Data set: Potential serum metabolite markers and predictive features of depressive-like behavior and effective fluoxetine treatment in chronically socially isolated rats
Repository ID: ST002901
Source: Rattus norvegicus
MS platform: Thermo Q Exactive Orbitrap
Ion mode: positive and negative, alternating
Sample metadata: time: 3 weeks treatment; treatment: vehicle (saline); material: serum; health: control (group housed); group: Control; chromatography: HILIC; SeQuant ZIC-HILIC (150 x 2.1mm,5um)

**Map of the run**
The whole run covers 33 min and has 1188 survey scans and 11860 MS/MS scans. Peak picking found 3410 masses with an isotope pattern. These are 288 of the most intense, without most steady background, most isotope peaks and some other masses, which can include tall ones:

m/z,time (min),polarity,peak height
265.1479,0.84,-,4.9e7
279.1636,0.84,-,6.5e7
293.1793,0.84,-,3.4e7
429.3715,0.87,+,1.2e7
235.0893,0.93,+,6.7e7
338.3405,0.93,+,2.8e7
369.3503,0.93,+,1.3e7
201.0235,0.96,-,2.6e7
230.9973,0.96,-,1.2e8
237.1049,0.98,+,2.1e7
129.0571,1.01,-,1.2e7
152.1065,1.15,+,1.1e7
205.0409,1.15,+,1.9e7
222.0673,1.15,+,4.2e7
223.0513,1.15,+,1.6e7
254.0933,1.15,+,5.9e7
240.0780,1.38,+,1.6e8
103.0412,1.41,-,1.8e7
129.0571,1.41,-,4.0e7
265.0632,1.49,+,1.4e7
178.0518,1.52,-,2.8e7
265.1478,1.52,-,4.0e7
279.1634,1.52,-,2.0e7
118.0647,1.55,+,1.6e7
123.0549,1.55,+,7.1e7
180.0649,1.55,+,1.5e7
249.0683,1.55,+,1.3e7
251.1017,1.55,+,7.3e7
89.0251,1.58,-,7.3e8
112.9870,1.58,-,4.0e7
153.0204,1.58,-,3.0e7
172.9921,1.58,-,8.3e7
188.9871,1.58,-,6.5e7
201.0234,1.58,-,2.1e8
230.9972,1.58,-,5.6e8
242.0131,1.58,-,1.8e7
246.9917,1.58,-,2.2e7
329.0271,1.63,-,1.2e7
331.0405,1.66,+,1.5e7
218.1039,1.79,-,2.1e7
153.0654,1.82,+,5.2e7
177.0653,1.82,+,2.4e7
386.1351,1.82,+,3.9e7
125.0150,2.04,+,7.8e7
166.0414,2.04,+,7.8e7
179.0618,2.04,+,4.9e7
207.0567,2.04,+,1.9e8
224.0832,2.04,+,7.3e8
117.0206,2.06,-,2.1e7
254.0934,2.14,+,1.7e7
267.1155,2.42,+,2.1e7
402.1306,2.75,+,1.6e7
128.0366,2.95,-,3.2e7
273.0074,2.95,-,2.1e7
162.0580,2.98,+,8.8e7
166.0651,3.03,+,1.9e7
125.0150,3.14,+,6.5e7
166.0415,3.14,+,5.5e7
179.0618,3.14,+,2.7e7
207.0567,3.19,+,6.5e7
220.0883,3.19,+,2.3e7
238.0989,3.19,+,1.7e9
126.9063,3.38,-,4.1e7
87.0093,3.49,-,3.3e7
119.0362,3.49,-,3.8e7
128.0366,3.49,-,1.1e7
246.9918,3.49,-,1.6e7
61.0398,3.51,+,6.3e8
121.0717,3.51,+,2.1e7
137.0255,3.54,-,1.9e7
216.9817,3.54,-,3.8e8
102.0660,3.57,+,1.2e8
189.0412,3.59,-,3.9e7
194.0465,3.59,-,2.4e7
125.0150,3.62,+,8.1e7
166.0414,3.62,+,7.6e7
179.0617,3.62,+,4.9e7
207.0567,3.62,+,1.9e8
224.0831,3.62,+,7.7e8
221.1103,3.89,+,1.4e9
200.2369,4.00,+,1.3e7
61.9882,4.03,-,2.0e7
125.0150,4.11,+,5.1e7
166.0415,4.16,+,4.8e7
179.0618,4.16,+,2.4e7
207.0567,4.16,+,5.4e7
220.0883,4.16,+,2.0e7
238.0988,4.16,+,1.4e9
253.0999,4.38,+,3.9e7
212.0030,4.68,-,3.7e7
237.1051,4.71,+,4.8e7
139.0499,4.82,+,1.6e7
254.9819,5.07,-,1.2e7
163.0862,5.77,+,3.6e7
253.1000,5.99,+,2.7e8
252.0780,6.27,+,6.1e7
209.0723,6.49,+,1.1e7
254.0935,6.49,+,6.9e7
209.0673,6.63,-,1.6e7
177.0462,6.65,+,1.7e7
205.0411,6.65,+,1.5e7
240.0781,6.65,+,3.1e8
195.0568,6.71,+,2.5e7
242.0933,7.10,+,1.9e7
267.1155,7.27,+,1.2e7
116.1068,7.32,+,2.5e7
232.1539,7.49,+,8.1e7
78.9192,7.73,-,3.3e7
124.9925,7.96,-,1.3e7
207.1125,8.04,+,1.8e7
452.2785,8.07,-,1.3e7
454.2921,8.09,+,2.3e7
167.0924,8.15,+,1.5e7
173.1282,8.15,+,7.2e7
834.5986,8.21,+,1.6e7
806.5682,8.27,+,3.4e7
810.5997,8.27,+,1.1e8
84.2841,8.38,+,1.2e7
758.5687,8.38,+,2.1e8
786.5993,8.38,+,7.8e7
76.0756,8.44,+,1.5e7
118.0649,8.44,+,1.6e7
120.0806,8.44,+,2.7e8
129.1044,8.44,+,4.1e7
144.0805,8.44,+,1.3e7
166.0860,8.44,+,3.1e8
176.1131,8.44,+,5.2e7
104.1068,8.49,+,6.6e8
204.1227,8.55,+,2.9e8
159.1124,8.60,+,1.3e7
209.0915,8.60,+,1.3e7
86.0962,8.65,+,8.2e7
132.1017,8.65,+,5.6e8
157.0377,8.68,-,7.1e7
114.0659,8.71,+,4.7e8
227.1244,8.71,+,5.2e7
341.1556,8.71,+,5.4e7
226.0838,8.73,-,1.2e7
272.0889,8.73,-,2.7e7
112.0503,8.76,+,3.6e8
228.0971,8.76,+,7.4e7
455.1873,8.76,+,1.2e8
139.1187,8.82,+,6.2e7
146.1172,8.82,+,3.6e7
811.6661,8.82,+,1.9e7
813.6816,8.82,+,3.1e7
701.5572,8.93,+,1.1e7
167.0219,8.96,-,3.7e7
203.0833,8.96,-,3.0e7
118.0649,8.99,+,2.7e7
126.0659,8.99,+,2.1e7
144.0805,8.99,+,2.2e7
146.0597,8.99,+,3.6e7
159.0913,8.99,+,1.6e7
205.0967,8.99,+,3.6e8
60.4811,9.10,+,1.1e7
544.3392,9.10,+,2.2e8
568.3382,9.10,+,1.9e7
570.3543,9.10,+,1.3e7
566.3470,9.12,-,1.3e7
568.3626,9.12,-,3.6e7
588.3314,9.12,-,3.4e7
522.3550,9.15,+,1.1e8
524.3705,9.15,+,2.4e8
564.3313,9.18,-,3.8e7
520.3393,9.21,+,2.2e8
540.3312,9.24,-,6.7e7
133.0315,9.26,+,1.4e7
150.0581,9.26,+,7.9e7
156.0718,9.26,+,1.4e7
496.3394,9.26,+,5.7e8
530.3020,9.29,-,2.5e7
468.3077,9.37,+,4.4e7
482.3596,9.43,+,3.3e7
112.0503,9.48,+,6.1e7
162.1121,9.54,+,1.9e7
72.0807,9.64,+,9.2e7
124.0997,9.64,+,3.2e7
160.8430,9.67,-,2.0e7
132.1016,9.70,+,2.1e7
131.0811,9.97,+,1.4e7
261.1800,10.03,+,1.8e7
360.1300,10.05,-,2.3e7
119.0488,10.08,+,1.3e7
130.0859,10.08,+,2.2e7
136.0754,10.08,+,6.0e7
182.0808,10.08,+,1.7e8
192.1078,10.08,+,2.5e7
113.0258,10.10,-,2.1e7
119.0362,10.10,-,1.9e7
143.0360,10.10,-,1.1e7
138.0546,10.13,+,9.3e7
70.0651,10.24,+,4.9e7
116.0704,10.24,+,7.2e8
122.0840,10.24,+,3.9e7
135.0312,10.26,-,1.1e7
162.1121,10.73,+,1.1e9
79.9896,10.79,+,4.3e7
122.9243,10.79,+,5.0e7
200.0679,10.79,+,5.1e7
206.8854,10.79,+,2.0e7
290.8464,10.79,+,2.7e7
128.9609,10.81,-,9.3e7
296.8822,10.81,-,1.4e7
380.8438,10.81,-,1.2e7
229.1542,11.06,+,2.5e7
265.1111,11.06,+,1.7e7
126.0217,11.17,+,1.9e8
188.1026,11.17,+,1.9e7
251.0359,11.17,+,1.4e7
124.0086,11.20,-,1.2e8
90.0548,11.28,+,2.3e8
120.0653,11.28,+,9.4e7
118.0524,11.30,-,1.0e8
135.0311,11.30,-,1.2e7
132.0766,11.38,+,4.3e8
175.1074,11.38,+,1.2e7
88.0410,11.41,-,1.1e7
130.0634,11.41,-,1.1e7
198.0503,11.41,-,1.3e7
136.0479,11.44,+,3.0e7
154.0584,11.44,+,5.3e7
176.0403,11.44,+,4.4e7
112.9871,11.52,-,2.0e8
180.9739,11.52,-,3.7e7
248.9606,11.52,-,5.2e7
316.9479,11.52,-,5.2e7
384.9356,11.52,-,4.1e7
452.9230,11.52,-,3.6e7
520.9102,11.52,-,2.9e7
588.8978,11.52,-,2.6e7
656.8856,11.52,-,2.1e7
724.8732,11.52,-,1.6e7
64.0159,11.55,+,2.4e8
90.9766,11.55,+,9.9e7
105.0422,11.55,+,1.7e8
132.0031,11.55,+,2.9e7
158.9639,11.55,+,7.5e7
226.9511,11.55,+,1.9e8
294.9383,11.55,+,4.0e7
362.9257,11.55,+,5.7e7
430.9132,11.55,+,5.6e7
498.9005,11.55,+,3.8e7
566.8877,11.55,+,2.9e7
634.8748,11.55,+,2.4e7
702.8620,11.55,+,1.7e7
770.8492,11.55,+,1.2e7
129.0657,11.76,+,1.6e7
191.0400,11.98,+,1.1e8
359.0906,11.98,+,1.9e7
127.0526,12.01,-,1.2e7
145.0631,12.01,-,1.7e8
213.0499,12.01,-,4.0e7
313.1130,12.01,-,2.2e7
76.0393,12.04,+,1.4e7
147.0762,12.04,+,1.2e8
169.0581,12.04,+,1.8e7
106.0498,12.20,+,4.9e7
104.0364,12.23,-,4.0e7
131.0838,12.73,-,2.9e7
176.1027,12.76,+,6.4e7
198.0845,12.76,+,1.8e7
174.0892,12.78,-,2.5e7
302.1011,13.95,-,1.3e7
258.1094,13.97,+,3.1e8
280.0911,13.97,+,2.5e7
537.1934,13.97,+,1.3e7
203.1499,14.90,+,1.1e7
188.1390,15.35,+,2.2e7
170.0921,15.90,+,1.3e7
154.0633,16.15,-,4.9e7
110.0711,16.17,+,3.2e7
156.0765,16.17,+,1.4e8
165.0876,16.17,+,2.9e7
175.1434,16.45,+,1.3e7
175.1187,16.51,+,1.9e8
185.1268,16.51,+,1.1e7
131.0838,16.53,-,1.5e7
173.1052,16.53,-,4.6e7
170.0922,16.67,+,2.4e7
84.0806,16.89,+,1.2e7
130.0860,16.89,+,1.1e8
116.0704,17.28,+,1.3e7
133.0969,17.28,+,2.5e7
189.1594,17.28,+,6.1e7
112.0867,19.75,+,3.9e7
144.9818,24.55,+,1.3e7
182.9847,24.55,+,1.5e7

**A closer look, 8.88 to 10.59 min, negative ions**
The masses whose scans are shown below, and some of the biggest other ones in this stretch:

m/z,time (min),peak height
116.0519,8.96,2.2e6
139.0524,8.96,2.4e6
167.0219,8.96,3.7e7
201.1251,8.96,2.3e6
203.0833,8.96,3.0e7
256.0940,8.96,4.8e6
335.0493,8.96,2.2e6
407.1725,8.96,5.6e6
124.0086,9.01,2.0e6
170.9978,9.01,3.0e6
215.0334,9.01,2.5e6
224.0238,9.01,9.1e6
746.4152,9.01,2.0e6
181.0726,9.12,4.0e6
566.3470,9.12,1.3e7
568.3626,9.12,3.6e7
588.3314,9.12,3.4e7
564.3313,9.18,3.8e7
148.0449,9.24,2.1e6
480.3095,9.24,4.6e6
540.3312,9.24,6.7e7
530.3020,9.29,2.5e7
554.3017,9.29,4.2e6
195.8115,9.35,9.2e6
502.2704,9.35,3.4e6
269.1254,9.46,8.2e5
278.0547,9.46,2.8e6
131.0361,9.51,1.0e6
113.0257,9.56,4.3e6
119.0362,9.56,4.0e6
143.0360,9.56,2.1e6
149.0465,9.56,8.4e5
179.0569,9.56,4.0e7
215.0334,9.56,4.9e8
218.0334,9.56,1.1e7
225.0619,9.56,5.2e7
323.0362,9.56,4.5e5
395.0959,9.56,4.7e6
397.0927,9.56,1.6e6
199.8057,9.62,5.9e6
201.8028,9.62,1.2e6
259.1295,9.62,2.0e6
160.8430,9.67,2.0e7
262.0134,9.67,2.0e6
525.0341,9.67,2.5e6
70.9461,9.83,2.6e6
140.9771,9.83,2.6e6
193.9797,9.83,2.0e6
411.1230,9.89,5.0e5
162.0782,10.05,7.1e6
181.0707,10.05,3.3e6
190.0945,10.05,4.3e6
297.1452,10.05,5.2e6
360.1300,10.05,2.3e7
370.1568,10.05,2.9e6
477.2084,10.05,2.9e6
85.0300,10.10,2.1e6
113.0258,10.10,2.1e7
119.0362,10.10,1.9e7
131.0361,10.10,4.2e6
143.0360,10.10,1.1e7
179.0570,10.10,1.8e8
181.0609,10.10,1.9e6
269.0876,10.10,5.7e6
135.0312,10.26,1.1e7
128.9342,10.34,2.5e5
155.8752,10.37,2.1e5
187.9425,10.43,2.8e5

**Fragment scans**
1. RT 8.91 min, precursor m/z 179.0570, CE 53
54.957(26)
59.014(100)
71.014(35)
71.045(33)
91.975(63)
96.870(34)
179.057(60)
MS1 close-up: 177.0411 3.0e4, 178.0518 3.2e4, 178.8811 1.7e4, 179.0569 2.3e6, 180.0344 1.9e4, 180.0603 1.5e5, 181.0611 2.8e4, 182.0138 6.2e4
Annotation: Tentative composition C7H7N4O2-. A better scan would help confirm this.

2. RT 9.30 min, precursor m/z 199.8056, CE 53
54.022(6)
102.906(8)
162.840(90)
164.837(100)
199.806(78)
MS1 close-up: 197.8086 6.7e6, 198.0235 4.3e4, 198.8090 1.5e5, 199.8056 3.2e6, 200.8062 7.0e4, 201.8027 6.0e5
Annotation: Likely inorganic or metal-containing ion. A better scan would help confirm this.

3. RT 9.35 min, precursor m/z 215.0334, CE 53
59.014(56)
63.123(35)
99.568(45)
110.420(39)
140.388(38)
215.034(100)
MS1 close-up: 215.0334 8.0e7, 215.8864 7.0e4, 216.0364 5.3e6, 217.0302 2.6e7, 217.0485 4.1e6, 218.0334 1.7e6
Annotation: This mass peaks at the same time as that of scan 1, and together they fit one molecule, C7H8N4O2, as [M-H]- there and [M+Cl]- here. That would make the ion C7H8ClN4O2-.

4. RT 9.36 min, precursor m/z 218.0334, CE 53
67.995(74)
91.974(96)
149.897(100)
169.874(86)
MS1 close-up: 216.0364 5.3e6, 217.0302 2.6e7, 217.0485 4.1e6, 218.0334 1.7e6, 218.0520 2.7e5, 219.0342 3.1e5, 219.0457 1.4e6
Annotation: Likely inorganic or metal-containing ion.

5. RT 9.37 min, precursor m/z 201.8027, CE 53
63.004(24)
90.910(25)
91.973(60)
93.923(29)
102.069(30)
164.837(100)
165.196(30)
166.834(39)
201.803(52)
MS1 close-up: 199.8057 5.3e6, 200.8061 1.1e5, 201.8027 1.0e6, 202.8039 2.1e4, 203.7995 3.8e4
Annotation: Likely inorganic or metal-containing ion. A better scan would help confirm this.

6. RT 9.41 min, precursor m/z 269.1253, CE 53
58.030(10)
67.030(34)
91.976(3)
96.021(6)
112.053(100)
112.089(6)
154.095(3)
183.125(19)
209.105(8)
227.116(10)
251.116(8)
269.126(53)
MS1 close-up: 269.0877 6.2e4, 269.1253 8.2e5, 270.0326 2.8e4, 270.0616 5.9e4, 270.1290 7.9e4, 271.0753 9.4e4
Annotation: Ion C11H17N4O4-, likely [M-H]- of C11H18N4O4; structure open. Likely class: Carboxylic acids and derivatives.
Structure candidates for C11H18N4O4 [M-H]-, most likely first: CC(=O)NC(CCCN=C1NC(=O)C(C)N1)C(=O)O (in silico), p=20%; none of these, p=80%
Fragment ions: m/z 58.030 C2H4NO-; m/z 67.030 C3H3N2-; m/z 96.021 C3H2N3O-; m/z 112.089 C5H10N3-; m/z 183.125 C8H15N4O- loss of C3H2O3; m/z 209.105 C9H13N4O2- loss of C2H4O2; m/z 227.116 C9H15N4O3- loss of C2H2O; m/z 251.116 C11H15N4O3- loss of H2O; m/z 269.126 precursor

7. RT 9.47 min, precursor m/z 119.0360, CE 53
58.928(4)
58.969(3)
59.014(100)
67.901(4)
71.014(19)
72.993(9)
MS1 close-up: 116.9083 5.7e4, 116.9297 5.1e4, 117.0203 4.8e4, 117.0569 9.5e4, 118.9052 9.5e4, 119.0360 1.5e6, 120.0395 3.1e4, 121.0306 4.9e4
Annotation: Tentative composition C5H3N4-. Another ion of the same compound would help confirm this. Some main peaks are unassigned, so the spectrum may be mixed.

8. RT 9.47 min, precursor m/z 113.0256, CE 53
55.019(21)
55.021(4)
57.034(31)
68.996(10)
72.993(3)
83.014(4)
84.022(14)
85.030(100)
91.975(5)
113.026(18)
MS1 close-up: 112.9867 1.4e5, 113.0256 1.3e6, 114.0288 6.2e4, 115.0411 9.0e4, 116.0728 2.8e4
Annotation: Losses from the precursor: CO to 85.030. Formula: undetermined. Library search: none.

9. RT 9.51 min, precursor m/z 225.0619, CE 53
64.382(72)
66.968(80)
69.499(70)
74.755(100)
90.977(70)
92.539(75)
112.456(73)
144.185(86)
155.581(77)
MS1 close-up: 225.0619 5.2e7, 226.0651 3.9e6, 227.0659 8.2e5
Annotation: This mass peaks at the same time as that of scan 1, and the two masses fit one molecule, C7H8N4O2, as [M-H]- there and [M+HCOO]- here. That would make the ion C8H9N4O4-.

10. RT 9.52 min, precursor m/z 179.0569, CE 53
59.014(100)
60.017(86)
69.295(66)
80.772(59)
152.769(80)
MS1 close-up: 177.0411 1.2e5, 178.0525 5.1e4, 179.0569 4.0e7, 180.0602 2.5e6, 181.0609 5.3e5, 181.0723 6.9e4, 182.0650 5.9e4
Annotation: Tentative composition C7H7N4O2-. A better scan would help confirm this. Some main peaks are unassigned, so the spectrum may be mixed.

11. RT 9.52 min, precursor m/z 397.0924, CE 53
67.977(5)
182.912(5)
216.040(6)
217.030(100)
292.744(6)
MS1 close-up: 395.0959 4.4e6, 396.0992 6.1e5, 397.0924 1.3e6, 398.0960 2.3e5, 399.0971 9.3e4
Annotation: Tentative composition C21H17O8-.

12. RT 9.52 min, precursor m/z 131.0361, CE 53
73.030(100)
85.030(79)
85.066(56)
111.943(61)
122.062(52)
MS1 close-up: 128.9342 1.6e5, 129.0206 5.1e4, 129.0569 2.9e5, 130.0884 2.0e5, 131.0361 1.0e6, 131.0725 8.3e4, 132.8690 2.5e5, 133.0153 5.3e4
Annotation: Tentative composition C6H3N4-. Some main peaks are unassigned, so the spectrum may be mixed.

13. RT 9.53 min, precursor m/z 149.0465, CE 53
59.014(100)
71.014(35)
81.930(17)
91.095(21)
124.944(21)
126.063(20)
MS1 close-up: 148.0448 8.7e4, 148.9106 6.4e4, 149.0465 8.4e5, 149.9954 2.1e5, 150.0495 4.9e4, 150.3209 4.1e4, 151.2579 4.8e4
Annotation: Tentative composition C6H5N4O-. A better scan would help confirm this.

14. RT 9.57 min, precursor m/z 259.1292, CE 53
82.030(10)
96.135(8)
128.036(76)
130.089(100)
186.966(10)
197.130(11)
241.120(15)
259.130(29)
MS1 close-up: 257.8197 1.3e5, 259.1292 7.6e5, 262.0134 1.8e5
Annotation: Ion formula C11H19N2O5-; adduct and structure open. Likely class: Carboxylic acids and derivatives.
Fragment ions: m/z 82.030 C4H4NO-; m/z 128.036 C5H6NO3-; m/z 130.089 C6H12NO2-; m/z 197.130 C10H17N2O2- loss of CH2O3; m/z 241.120 C11H17N2O4- loss of H2O; m/z 259.130 precursor

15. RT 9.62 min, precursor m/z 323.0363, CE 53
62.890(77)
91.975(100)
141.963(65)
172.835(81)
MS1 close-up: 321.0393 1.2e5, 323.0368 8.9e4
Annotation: Likely inorganic or metal-containing ion.

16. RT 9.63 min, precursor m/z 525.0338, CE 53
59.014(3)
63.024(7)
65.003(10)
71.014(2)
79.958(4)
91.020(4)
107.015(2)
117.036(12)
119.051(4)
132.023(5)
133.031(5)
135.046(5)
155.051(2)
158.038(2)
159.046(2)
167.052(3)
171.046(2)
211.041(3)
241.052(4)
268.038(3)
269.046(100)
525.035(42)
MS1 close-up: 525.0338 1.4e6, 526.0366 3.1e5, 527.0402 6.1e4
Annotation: Tentative composition C21H17O14S-.
Structure candidates for C21H18O14S [M-H]-, most likely first: O=C(O)C1OC(Oc2cc(O)c3c(=O)c(-c4ccc(OS(=O)(=O)O)cc4)coc3c2)C(O)C(O)C1O, p=8%; O=C(O)C1OC(Oc2cc(O)c3c(=O)cc(-c4ccc(OS(=O)(=O)O)cc4)oc3c2)C(O)C(O)C1O, p=5%; O=C(O)C1OC(Oc2ccc(-c3coc4cc(OS(=O)(=O)O)cc(O)c4c3=O)cc2)C(O)C(O)C1O, p=3%; none of these, p=84%
Fragment ions: m/z 63.024 C5H3-; m/z 65.003 C4HO-; m/z 119.051 C8H7O-; m/z 135.046 C8H7O2-; m/z 269.046 C15H9O5-; m/z 525.035 precursor

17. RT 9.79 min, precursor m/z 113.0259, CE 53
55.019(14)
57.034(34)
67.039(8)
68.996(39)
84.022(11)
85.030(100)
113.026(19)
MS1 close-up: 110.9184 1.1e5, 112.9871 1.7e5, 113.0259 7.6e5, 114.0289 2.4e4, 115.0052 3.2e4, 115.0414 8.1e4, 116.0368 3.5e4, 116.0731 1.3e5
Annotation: Formula: undetermined. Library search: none.

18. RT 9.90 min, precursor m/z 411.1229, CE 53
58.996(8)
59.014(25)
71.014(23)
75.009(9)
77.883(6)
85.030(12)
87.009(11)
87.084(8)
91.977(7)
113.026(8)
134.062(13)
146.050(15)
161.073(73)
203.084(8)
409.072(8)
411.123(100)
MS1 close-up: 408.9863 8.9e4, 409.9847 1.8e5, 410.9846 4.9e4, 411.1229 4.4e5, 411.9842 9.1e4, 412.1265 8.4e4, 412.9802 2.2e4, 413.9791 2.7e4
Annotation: Formula: undetermined. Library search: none.

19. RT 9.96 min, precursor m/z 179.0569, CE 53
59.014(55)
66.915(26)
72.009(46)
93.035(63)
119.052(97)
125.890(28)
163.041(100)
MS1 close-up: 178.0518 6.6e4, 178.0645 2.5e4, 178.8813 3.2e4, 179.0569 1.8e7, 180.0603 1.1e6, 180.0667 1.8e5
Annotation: Ion formula C7H7N4O2-; adduct and structure open. A better scan would help confirm this. Some main peaks are unassigned, so the spectrum may be mixed.

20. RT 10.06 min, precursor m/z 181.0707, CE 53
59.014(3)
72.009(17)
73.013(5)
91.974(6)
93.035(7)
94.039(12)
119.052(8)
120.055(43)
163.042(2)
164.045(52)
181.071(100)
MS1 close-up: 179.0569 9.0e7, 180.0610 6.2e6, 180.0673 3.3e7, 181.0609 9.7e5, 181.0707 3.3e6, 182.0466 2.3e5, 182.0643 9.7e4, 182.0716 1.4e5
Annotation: Losses from the precursor: NH3 to 164.045. Formula: undetermined. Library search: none.

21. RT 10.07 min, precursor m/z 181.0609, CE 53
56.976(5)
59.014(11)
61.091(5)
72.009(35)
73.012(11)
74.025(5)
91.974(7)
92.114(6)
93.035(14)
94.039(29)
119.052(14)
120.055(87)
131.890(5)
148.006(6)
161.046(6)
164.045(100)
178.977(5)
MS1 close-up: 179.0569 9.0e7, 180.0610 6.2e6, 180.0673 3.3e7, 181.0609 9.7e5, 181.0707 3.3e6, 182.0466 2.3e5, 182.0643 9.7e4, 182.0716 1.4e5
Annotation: Formula: undetermined. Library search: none. The spectrum may be mixed.

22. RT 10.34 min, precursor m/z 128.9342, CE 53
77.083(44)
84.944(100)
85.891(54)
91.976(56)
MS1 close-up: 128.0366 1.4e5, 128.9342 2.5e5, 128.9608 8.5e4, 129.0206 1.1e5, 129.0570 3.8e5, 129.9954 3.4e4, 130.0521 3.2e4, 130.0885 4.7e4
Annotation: Likely inorganic or metal-containing ion. The spectrum may be mixed.

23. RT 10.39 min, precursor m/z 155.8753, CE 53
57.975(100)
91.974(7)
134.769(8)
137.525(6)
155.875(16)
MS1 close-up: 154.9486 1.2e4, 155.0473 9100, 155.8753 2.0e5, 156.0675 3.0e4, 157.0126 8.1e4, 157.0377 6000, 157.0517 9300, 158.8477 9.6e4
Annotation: Likely inorganic or metal-containing ion. A better scan would help confirm this.

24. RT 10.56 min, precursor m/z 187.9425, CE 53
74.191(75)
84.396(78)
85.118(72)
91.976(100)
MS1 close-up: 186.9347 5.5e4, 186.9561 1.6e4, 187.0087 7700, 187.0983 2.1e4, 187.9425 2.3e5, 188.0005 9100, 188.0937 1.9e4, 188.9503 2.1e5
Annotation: Likely inorganic or metal-containing ion. A better scan would help confirm this.

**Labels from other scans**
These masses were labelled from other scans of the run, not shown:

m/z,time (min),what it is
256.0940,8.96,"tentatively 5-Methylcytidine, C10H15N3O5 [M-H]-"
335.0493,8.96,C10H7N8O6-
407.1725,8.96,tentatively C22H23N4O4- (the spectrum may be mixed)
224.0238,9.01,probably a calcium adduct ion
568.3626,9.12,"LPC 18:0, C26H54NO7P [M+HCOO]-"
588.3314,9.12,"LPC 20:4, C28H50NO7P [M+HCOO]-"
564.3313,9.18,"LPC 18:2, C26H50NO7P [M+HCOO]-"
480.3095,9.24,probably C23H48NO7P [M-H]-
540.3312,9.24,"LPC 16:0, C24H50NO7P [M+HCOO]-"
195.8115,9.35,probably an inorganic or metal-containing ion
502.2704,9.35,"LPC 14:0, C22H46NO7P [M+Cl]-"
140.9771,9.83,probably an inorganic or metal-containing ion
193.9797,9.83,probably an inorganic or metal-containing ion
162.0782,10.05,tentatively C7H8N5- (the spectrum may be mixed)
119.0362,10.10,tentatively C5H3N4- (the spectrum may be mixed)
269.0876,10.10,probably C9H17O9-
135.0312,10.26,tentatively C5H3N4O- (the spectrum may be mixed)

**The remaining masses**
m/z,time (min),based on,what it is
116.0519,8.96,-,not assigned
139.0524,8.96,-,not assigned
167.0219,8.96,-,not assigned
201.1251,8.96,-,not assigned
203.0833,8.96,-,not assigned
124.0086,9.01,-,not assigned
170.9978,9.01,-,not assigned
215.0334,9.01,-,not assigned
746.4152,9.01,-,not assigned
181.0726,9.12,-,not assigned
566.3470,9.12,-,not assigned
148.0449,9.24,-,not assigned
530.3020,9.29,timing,probably [M+Cl]- of the molecule that gives 540.3312 (LPC 16:0)
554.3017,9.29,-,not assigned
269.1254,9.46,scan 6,probably C11H18N4O4 [M-H]-
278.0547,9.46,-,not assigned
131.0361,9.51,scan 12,tentatively C6H3N4- (the spectrum may be mixed)
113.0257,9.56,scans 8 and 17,not assigned
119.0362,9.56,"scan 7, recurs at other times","tentatively C5H3N4- (the spectrum may be mixed) (perhaps background, or a peak's tail)"
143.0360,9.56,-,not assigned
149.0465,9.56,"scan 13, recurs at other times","tentatively C6H5N4O- (perhaps background, or a peak's tail)"
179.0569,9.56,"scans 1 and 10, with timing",probably [M-H]- of the molecule that gives 215.0334 (tentatively C7H8N4O2)
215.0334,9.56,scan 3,"tentatively C7H8ClN4O2- (the spectrum may be mixed), which with 179.0569 and 225.0619 fits [M+Cl]- of C7H8N4O2"
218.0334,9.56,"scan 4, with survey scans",probably an isotope peak of 215.0334
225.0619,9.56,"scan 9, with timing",probably [M+HCOO]- of the molecule that gives 215.0334 (tentatively C7H8N4O2)
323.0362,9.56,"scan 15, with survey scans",probably an isotope peak of 321.0387
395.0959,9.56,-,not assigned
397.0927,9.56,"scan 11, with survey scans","probably an isotope peak of 395.0959, and not the ion that its scan alone suggests"
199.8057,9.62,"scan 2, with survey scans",probably an isotope peak of 197.8086
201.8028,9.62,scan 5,probably an inorganic or metal-containing ion
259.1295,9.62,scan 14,C11H19N2O5-
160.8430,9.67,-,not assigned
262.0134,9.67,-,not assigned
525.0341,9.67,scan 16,tentatively C21H17O14S-
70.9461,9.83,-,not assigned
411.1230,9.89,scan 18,not assigned
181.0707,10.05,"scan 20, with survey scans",probably an isotope peak of 180.0673
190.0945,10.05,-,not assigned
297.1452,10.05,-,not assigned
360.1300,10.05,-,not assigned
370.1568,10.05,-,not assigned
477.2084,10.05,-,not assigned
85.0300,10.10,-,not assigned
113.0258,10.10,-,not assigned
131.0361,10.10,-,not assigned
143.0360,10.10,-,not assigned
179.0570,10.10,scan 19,probably C7H7N4O2- (the spectrum may be mixed)
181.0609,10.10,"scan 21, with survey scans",probably an isotope peak of 179.0570
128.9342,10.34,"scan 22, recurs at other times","probably an inorganic or metal-containing ion (perhaps background, or a peak's tail)"
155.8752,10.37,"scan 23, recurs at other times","probably an inorganic or metal-containing ion (perhaps background, or a peak's tail)"
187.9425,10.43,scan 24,probably an inorganic or metal-containing ion

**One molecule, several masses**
- At 9.24 min, 2 masses probably come from one molecule, LPC 16:0 (C24H50NO7P): 540.3312 [M+HCOO]- and 530.3020 [M+Cl]-.
- At 9.56 min, 3 masses probably come from one molecule, C7H8N4O2: 215.0334 [M+Cl]-, 179.0569 [M-H]- and 225.0619 [M+HCOO]-.